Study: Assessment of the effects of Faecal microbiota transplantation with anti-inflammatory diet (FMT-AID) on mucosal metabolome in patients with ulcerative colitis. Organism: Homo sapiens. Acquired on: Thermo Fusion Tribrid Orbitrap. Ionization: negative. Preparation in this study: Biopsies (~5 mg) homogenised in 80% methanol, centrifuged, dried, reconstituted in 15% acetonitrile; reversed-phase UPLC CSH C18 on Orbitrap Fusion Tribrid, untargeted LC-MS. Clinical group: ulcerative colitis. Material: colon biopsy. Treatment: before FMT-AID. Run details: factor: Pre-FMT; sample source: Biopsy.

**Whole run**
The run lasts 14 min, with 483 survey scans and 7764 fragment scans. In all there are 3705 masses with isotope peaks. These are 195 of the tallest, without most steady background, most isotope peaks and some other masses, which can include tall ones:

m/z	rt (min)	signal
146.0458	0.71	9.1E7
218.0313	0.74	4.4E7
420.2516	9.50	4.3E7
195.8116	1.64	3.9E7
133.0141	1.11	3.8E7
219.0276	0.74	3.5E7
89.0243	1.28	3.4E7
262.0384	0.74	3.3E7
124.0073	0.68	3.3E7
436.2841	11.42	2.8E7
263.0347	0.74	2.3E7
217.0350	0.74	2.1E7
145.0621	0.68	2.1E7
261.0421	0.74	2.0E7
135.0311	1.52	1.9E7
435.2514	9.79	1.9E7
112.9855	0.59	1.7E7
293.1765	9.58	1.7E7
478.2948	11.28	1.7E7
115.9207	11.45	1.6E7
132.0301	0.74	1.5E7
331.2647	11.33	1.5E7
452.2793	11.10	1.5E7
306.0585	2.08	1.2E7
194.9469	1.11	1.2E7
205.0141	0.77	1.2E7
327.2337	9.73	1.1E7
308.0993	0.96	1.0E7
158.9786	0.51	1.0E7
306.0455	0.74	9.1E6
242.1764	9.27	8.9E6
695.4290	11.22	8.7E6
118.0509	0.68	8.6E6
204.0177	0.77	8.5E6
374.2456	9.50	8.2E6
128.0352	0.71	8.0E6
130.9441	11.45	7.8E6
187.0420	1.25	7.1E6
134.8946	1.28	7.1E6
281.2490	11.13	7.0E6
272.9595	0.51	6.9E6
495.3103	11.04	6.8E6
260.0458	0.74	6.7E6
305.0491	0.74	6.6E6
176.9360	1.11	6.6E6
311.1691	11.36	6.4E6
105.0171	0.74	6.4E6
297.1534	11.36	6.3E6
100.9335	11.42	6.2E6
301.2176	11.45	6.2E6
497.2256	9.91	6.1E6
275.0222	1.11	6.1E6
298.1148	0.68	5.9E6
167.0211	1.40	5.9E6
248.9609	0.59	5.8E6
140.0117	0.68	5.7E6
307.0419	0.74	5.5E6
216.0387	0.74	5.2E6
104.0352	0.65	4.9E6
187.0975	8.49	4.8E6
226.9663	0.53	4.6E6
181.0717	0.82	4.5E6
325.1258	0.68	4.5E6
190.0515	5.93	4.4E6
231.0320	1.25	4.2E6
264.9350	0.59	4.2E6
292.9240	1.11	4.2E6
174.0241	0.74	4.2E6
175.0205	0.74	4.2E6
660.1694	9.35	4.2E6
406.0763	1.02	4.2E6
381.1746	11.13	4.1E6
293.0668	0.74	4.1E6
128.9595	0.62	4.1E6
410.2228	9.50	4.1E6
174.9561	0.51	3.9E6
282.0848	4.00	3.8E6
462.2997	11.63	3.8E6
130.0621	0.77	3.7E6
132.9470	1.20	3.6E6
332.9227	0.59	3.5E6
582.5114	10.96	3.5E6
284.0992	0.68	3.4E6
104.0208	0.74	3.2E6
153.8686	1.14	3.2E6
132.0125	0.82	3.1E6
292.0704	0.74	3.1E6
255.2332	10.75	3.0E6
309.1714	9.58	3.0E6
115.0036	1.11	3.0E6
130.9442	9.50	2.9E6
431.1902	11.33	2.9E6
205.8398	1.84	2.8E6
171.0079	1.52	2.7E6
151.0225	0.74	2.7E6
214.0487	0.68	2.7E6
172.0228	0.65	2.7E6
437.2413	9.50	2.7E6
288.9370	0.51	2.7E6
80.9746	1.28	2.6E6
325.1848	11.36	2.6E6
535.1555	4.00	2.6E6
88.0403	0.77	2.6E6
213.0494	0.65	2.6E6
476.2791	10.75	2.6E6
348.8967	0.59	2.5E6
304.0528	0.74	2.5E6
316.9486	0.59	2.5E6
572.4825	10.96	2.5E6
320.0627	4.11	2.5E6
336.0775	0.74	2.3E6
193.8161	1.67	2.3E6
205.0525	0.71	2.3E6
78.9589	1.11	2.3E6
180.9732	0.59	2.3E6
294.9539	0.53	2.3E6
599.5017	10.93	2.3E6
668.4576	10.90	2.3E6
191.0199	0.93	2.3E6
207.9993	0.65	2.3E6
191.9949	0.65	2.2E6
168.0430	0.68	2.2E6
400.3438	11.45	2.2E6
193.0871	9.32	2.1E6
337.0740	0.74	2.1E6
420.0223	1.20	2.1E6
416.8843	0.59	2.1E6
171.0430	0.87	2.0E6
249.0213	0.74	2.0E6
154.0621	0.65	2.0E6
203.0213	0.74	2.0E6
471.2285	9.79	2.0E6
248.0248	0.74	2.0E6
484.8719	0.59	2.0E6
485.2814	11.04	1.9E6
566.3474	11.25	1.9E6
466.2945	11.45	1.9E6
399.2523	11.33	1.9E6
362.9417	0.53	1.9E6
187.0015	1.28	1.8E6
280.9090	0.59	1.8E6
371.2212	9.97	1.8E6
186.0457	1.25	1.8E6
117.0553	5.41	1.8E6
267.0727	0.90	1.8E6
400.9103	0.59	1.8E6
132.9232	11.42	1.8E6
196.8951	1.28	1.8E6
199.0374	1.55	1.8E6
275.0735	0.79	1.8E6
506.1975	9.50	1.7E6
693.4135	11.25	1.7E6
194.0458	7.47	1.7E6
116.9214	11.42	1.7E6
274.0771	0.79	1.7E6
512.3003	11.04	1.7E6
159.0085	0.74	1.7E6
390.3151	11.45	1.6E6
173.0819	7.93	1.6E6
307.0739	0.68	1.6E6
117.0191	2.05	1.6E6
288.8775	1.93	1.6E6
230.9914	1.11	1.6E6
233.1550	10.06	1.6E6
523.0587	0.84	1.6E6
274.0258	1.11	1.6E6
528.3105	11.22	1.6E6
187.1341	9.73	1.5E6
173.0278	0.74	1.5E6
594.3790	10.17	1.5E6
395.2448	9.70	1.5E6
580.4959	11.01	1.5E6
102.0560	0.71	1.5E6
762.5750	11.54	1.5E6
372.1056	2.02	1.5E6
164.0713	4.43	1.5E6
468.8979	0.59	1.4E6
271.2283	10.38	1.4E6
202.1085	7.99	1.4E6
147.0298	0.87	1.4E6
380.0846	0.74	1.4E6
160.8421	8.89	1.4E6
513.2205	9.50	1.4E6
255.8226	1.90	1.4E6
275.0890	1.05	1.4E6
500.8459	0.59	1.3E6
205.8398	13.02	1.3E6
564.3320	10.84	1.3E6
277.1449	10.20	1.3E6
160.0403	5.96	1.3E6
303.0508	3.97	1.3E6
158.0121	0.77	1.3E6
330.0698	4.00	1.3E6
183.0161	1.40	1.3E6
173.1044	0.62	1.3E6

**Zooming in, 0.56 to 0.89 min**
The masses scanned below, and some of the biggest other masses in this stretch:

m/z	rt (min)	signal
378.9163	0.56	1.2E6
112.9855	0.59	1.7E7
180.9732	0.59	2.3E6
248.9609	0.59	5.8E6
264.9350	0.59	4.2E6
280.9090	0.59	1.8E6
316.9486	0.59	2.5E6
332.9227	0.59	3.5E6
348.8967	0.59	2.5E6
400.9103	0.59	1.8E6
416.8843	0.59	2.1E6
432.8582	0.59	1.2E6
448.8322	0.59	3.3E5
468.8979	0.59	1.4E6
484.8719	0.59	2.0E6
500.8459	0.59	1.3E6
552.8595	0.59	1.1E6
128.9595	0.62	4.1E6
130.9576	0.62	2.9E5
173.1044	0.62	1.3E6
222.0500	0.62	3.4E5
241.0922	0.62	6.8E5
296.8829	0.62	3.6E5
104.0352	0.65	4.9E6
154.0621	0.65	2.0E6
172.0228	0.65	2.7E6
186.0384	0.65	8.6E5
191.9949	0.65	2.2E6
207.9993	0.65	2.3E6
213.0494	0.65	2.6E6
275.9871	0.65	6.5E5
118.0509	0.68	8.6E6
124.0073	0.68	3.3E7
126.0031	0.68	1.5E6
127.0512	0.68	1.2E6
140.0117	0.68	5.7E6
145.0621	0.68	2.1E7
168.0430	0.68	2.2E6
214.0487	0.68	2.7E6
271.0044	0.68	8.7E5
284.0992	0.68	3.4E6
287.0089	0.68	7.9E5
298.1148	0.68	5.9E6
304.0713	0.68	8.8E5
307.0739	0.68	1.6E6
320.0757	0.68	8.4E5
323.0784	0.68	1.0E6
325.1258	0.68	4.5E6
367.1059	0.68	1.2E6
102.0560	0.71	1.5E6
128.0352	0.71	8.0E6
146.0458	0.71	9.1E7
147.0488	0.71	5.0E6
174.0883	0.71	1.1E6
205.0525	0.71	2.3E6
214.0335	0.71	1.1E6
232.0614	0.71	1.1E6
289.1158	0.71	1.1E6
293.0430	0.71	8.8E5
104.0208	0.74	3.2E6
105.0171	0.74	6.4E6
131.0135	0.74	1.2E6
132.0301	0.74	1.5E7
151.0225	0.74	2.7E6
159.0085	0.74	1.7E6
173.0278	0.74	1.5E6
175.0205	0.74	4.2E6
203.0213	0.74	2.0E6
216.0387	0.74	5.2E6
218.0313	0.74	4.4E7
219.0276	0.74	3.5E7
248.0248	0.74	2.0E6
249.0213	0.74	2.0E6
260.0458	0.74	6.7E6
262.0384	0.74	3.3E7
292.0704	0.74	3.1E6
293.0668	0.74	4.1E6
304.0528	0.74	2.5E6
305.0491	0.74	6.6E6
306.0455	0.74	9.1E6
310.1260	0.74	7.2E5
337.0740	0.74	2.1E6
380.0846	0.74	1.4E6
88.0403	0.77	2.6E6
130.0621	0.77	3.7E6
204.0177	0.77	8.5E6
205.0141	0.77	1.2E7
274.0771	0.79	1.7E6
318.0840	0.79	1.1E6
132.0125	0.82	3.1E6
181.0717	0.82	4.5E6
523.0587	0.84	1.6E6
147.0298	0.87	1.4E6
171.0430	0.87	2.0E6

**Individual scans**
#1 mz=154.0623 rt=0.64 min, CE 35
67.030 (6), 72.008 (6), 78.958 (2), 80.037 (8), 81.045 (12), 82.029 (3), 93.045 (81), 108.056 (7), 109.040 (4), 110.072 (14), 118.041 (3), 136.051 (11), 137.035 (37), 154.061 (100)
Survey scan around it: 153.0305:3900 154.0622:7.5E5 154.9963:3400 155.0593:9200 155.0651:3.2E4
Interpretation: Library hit: histidine; C6H9N3O2; [M-H]-; NC(Cc1cnc[nH]1)C(=O)O. Class: Carboxylic acids and derivatives.

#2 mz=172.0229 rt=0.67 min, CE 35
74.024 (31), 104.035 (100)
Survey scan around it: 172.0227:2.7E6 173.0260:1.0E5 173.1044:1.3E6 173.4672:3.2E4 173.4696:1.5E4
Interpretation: [M-H+HCOONa]- of C3H7NO3, probably SERINE, NC(CO)C(=O)O. Estimated probability 0.80. Likely class: Carboxylic acids and derivatives. Another ion of the same compound would help confirm this.

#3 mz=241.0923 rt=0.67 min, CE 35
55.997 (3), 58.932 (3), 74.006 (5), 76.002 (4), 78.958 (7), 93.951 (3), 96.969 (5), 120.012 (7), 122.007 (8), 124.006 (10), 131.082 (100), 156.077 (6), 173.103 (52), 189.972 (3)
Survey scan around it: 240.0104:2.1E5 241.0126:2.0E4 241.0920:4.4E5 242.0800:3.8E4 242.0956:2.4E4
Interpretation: [M-H+HCOONa]- of C6H14N4O2; a weak lead is Arginine, NC(N)=NCCCC(N)C(=O)O or something close to it. Estimated probability 0.56. Likely class: Carboxylic acids and derivatives. Another ion of the same compound would help confirm this.

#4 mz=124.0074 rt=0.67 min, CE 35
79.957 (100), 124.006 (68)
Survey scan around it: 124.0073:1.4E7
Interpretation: [M-H]- of C2H7NO3S: Taurine, NCCS(=O)(=O)O. Estimated probability 0.97. Likely class: Organic sulfonic acids and derivatives.
Possible structures for C2H7NO3S [M-H]- (probability):
  97% Taurine, NCCS(=O)(=O)O
  3% not listed

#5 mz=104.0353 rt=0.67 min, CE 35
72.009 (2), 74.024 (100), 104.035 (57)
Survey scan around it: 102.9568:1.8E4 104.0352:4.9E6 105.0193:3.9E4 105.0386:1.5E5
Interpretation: Comes out with scan 2, and together they fit one molecule, C3H7NO3, as [M-H+HCOONa]- there and [M-H]- here. Losses from the precursor: CH2O to 74.024. [M-H]- of C3H7NO3: SERINE, NC(CO)C(=O)O. Estimated probability 0.91. Likely class: Carboxylic acids and derivatives.
Possible structures for C3H7NO3 [M-H]- (probability):
  91% SERINE, NC(CO)C(=O)O
  9% not listed

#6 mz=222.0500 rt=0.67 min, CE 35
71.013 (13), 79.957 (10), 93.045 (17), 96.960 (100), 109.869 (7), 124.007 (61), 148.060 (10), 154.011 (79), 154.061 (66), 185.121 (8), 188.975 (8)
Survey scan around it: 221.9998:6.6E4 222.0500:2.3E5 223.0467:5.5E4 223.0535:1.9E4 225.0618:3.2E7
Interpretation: Elutes with scan 1, and together they fit one molecule, C6H9N3O2, as [M-H]- there and [M-H+HCOONa]- here. So this ion is probably C7H9N3NaO4-.

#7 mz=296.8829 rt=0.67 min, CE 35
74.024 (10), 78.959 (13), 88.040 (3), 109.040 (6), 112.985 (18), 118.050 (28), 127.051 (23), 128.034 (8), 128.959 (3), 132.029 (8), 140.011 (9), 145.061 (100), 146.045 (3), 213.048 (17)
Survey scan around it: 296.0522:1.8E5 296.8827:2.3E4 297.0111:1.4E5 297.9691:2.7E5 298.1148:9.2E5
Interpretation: No confident match or formula. The spectrum may be mixed.

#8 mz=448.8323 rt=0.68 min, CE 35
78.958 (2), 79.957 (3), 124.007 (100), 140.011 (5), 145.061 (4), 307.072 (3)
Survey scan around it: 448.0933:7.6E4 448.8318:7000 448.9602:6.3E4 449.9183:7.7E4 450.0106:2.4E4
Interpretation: Likely inorganic or metal-containing ion. A better scan would help confirm this. Estimated probability 0.78. The spectrum may be mixed.

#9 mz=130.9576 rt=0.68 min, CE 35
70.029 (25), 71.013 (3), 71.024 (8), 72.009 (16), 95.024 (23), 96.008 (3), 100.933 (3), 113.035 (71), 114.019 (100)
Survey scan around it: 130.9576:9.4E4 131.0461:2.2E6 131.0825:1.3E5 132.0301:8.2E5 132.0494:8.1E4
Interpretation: No annotation. The spectrum may be mixed.

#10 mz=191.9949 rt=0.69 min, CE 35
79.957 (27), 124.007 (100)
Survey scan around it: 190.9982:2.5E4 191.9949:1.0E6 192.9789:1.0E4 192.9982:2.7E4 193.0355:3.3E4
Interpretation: Elutes with scan 4, and the two masses fit one molecule, C2H7NO3S, as [M-H]- there and [M-H+HCOONa]- here. [M-H+HCOONa]- of C2H7NO3S, probably Taurine, NCCS(=O)(=O)O. Another ion of the same compound would help confirm this. Estimated probability 0.86.

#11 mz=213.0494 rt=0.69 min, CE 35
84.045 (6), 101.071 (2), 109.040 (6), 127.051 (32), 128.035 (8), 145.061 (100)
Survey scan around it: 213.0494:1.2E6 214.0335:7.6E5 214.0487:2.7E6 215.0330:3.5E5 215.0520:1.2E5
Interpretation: [M-H+HCOONa]- of C5H10N2O3, probably Glutamine, NC(=O)CCC(N)C(=O)O. Estimated probability 0.79. Likely class: Carboxylic acids and derivatives. Another ion of the same compound would help confirm this.

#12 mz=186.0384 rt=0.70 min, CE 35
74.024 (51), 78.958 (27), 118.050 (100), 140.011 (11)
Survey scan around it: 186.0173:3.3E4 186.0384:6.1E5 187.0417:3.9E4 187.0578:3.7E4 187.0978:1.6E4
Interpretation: Comes out with scan 2, and the two masses fit one molecule, C3H7NO3, as [M-H+HCOONa]- there and [M-H+CH3COONa]- here. That would make the ion C5H9NNaO5-.

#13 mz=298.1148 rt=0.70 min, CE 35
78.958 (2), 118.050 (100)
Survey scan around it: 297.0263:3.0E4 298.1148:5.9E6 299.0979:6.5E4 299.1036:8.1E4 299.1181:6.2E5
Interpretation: Losses from the precursor: C6H12O6 to 118.050. Composition C10H20NO9-; not identified further. A better scan would help confirm this. Estimated probability 0.97.
Possible structures for C9H19NO7 [M+HCOO]- (probability):
  14% CC(O)C(N)C(=O)OCC(O)C(O)C(O)CO (in silico)
  86% not listed

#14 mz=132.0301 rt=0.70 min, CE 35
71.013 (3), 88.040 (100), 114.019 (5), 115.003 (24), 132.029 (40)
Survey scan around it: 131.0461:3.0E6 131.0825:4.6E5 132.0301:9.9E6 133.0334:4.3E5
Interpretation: Losses from the precursor: NH3 to 115.003, CO2 to 88.040. [M-H]- of C4H7NO4: Aspartic acid, NC(CC(=O)O)C(=O)O. Estimated probability 0.90. Likely class: Carboxylic acids and derivatives. A better scan would help confirm this.
Possible structures for C4H7NO4 [M-H]- (probability):
  90% Aspartic acid, NC(CC(=O)O)C(=O)O
  10% not listed

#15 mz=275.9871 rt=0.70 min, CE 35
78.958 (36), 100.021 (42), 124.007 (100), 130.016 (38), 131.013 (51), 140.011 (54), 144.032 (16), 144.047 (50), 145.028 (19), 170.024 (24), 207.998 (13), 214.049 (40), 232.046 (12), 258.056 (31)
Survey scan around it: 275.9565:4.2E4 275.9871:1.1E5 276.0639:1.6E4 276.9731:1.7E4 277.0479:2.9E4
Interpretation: Tentative formulas, best first: C5H12NO6P2S-, score 0.10.

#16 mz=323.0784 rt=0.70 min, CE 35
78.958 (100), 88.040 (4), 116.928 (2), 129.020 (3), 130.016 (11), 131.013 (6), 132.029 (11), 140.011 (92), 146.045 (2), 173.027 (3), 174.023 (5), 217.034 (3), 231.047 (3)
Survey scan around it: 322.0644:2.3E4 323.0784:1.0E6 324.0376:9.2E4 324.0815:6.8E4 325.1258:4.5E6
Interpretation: Tentative formulas, best first: C7H21N2O8P2-, score 0.13.

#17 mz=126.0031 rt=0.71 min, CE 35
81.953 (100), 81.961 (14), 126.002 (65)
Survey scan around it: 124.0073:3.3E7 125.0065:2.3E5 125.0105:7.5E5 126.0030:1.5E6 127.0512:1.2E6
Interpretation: Likely inorganic or metal-containing ion. Estimated probability 0.80.

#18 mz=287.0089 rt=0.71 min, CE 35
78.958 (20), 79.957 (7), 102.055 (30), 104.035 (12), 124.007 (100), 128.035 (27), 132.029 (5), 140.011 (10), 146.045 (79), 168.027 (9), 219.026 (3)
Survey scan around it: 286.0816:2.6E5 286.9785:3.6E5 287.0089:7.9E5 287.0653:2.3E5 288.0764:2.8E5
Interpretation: No confident match or formula. The spectrum may be mixed.

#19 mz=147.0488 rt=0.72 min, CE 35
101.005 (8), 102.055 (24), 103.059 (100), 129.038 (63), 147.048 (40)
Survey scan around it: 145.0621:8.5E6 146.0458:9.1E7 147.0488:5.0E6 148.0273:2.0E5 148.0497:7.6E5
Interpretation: Losses from the precursor: H2O to 129.038, CO2 to 103.059.

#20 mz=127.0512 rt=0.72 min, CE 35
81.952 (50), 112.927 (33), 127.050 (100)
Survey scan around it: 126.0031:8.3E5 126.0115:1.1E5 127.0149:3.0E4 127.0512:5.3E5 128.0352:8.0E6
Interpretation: Ion formula probably C5H7N2O2-. Another ion of the same compound would help confirm this.

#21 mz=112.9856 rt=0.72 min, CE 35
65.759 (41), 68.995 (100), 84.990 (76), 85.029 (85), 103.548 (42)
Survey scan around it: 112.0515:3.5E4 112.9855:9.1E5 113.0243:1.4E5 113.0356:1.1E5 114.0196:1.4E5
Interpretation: Losses from the precursor: CO to 84.990, CO2 to 68.995. Composition C2F3O2-; not identified further. Estimated probability 0.94.

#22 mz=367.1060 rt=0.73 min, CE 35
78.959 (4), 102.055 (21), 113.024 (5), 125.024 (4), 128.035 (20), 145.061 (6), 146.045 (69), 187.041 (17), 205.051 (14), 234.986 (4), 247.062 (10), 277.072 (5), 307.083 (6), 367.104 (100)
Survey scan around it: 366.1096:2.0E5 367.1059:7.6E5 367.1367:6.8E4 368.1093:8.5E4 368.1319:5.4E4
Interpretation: Losses from the precursor: C6H10O5 to 205.051, C6H12O6 to 187.041.

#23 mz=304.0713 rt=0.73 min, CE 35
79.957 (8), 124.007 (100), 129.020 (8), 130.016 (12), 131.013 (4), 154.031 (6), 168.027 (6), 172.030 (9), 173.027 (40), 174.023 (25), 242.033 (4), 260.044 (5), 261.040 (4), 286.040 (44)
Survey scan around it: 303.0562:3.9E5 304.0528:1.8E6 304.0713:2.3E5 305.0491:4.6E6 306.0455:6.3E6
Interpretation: Losses from the precursor: C6H12O6 to 124.007. Ion formula probably C8H18NO9S-. Another ion of the same compound would help confirm this. Estimated probability 0.79. The spectrum may be mixed.

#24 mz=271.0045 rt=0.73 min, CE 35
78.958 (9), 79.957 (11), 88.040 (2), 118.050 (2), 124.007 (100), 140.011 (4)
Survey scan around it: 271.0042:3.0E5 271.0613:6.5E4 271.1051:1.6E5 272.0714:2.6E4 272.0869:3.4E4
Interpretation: Elutes with scan 4, and the two masses fit one molecule, C2H7NO3S, as [M-H]- there and [2M+Na-2H]- here. The ion is then C4H12N2NaO6S2-.

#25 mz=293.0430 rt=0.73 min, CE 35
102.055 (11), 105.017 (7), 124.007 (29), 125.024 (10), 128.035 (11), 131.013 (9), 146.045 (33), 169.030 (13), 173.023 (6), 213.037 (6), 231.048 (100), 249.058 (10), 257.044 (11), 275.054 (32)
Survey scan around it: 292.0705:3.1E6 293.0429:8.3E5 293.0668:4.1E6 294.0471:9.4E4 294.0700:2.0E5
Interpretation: Not annotated. The spectrum may be mixed.

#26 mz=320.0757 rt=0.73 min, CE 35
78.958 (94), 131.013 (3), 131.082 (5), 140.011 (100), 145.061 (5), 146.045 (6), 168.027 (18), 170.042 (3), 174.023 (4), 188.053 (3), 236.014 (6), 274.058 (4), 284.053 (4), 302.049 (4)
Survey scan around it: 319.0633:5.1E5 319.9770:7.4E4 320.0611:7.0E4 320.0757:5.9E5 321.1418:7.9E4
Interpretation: Losses from the precursor: C6H12O6 to 140.011. Ion C9H19ClNO9-, likely [M+Cl]- of C9H19NO9; structure open. Another ion of the same compound would help confirm this. Estimated probability 0.78.

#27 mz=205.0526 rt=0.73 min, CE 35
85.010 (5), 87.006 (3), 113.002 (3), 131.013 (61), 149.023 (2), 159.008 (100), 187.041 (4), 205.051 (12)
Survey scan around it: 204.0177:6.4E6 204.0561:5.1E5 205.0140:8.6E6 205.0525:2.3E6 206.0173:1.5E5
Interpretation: Ion formula probably C11H9O4-. Estimated probability 0.83. The spectrum may be mixed.

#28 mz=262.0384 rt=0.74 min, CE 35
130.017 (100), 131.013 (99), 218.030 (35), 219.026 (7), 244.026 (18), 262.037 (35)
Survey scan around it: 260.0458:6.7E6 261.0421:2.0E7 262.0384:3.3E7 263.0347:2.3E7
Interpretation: Likely metal adduct ion. Estimated probability 0.60.

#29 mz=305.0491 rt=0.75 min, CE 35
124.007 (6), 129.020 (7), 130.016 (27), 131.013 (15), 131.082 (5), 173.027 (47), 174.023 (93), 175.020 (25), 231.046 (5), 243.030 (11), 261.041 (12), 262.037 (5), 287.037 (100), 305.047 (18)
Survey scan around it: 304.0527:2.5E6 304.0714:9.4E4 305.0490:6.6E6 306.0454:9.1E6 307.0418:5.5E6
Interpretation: Losses from the precursor: H2O to 287.037. Tentative formulas, best first: C15H11ClFN2O2-, score 0.75. Top candidate: [M-H]- of C15H12ClFN2O2.

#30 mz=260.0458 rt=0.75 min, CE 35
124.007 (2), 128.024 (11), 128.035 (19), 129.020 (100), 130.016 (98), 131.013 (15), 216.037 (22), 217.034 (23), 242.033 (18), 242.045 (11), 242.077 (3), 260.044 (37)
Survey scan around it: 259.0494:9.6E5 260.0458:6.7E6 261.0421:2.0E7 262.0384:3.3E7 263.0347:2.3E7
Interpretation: Losses from the precursor: H2O to 242.033.

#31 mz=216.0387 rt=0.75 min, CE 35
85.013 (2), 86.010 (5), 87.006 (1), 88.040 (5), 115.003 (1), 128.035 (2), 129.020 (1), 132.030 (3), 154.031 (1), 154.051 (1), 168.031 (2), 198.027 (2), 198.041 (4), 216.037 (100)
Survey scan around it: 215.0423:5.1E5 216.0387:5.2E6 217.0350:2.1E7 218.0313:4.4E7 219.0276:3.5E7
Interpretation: Losses from the precursor: H2O to 198.027.

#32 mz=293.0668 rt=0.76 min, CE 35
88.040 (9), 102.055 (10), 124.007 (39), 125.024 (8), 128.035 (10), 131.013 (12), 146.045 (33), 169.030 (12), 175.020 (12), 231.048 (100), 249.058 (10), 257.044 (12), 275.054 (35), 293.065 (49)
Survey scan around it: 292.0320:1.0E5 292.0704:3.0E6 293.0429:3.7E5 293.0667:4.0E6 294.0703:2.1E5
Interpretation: Losses from the precursor: H2O to 275.054, 2 H2O to 257.044, C6H10O5 to 131.013.

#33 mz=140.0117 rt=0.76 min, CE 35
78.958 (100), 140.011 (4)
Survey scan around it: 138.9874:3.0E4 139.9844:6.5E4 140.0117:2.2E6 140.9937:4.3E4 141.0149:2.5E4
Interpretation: Elutes with scan 2, and together they fit one molecule, C3H7NO3, as [M-H+HCOONa]- there and [M+Cl]- here. Without that clue: [M-H]- of C2H8NO4P, probably Ethanolamine phosphate, NCCOP(=O)(O)O. Estimated probability 0.89. Likely class: Organic phosphoric acids and derivatives.
Possible structures for C2H8NO4P [M-H]- (probability):
  89% Ethanolamine phosphate, NCCOP(=O)(O)O
  11% not listed

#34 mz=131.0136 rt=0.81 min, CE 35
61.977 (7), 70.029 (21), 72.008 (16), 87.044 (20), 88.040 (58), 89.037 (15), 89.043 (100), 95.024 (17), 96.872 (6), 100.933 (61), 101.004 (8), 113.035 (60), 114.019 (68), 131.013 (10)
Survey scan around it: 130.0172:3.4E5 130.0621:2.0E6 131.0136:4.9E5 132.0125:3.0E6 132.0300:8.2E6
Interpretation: No annotation. The spectrum may be mixed.

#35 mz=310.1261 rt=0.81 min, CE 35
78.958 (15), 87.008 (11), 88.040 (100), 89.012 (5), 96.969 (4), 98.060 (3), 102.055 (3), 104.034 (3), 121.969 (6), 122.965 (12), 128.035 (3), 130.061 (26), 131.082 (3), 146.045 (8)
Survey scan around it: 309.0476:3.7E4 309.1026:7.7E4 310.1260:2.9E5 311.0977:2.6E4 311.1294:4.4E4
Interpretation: Losses from the precursor: C6H12O6 to 130.061. Tentative formulas, best first: C10H20N3O8-, score 0.35.

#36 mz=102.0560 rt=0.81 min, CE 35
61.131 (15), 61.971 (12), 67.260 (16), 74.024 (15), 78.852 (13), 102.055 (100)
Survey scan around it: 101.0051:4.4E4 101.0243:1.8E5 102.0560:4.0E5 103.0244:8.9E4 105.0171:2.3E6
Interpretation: Losses from the precursor: C2H4 to 74.024. Composition C4H8NO2-; not identified further. May be an in-source fragment.

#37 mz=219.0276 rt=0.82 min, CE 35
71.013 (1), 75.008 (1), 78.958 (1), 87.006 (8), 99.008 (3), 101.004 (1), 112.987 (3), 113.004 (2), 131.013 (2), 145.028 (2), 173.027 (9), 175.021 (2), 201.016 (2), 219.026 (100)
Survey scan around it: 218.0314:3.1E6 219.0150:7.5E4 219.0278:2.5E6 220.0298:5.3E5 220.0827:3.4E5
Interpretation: Losses from the precursor: H2O to 201.016.

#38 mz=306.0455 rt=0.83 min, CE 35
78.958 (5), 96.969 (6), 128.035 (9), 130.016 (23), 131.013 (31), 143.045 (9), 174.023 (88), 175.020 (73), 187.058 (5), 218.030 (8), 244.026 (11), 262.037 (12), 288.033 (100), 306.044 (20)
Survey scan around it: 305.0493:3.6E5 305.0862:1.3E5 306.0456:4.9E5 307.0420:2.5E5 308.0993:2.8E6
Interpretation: Losses from the precursor: H2O to 288.033.

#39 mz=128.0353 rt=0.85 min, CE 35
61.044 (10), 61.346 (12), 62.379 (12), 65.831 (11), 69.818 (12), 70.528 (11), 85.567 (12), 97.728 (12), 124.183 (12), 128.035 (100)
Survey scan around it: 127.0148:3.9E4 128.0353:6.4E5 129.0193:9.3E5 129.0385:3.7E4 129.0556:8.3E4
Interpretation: Ion formula probably C5H6NO3-. A better scan would help confirm this. Some main peaks are unassigned, so the spectrum may be mixed.

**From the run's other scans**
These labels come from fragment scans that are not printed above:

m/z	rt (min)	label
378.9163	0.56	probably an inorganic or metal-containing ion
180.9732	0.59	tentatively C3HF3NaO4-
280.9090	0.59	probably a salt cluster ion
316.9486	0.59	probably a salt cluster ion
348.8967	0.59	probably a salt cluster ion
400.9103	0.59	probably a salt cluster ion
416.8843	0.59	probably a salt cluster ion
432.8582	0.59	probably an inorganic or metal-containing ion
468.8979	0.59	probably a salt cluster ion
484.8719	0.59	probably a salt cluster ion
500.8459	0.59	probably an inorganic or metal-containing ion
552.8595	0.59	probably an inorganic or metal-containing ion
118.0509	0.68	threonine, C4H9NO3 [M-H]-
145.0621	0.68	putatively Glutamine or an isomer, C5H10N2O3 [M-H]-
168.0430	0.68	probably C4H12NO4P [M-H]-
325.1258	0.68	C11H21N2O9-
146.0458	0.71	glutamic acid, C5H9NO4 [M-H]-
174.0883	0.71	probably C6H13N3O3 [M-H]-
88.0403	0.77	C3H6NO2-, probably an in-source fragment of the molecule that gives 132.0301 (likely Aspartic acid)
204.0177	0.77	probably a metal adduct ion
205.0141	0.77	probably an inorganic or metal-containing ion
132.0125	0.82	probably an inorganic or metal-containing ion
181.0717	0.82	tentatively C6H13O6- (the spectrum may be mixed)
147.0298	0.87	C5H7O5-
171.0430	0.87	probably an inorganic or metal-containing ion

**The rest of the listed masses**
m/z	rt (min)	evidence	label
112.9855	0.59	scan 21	C2F3O2-
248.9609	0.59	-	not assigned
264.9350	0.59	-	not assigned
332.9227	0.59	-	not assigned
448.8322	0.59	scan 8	probably an inorganic or metal-containing ion
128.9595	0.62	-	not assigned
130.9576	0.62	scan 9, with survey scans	probably an isotope peak of 128.9595
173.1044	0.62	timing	probably [M-H]- of the molecule that gives 241.0922 (tentatively Arginine or an isomer)
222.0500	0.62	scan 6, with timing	probably [M-H+HCOONa]- of the molecule that gives 154.0621 (putatively histidine)
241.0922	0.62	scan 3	tentatively Arginine or an isomer, C6H14N4O2 [M-H+HCOONa]-
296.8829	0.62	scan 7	not assigned
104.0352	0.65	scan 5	SERINE, C3H7NO3 [M-H]-
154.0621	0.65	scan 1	putatively histidine, C6H9N3O2 [M-H]-
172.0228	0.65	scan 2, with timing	probably [M-H+HCOONa]- of the molecule that gives 104.0352 (SERINE)
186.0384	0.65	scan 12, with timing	probably [M-H+CH3COONa]- of the molecule that gives 104.0352 (SERINE)
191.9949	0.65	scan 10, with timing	probably [M-H+HCOONa]- of the molecule that gives 124.0073 (Taurine)
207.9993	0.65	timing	probably [M-H+HCOONa]- of the molecule that gives 140.0117 (likely Ethanolamine phosphate)
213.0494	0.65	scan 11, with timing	probably [M-H+HCOONa]- of the molecule that gives 145.0621 (putatively Glutamine or an isomer)
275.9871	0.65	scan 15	not assigned
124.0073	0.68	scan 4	Taurine, C2H7NO3S [M-H]-
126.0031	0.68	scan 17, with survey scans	probably an isotope peak of 124.0073
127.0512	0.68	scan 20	tentatively C5H7N2O2-
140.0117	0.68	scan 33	likely Ethanolamine phosphate, C2H8NO4P [M-H]-
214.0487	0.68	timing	probably [M+HCOO]- of the molecule that gives 168.0430 (C4H12NO4P)
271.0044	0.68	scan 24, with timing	probably [2M+Na-2H]- of the molecule that gives 124.0073 (Taurine)
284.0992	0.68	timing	probably [M-H]- of the molecule that gives 320.0757 (C9H19NO9)
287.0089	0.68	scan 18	not assigned
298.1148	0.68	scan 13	probably C10H20NO9-
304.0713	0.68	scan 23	tentatively C8H18NO9S- (the spectrum may be mixed)
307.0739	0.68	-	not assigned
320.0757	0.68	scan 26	probably C9H19NO9 [M+Cl]-
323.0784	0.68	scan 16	not assigned
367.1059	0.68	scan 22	not assigned
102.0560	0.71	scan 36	probably C4H8NO2-
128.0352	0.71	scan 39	tentatively C5H6NO3- (the spectrum may be mixed)
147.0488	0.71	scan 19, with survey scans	probably an isotope peak of 146.0458
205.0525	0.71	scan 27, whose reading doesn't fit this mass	not assigned
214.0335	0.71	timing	probably [M-H+CH3COONa]- of the molecule that gives 132.0301 (likely Aspartic acid)
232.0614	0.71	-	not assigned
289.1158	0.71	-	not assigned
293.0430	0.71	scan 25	not assigned
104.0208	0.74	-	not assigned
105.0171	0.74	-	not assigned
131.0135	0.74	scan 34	not assigned
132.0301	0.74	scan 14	likely Aspartic acid, C4H7NO4 [M-H]-
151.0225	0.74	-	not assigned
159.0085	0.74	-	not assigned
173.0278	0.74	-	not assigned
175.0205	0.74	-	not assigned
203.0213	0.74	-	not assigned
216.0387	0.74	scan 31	not assigned
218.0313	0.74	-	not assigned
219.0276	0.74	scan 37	not assigned
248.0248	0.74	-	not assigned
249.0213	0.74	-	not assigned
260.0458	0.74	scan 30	not assigned
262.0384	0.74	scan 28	probably a metal adduct ion
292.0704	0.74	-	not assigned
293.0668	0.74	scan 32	not assigned
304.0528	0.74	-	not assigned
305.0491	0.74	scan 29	not assigned
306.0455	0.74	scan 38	not assigned
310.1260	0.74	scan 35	not assigned
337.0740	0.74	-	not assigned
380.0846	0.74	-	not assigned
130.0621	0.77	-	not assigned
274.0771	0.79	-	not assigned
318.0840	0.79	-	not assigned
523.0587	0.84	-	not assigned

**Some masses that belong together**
- At 0.62 min, 2 masses probably come from one molecule, tentatively Arginine or an isomer (C6H14N4O2): 241.0922 [M-H+HCOONa]- and 173.1044 [M-H]-.
- At 0.65 min, 3 masses probably come from one molecule, SERINE (C3H7NO3): 104.0352 [M-H]-, 172.0228 [M-H+HCOONa]- and 186.0384 [M-H+CH3COONa]-.
- At 0.65 min, 2 masses probably come from one molecule, putatively histidine (C6H9N3O2): 154.0621 [M-H]- and 222.0500 [M-H+HCOONa]-.
- At 0.68 min, 3 masses probably come from one molecule, Taurine (C2H7NO3S): 124.0073 [M-H]-, 191.9949 [M-H+HCOONa]- and 271.0044 [2M+Na-2H]-.
- At 0.68 min, 2 masses probably come from one molecule, likely Ethanolamine phosphate (C2H8NO4P): 140.0117 [M-H]- and 207.9993 [M-H+HCOONa]-.
- At 0.68 min, 2 masses probably come from one molecule, putatively Glutamine or an isomer (C5H10N2O3): 145.0621 [M-H]- and 213.0494 [M-H+HCOONa]-.
- At 0.68 min, 2 masses probably come from one molecule, C9H19NO9: 320.0757 [M+Cl]- and 284.0992 [M-H]-.
- At 0.68 min, 2 masses probably come from one molecule, C4H12NO4P: 168.0430 [M-H]- and 214.0487 [M+HCOO]-.
- At 0.74 min, 3 masses probably come from one molecule, likely Aspartic acid (C4H7NO4): 132.0301 [M-H]-, 214.0335 [M-H+CH3COONa]- and 88.0403 fragment.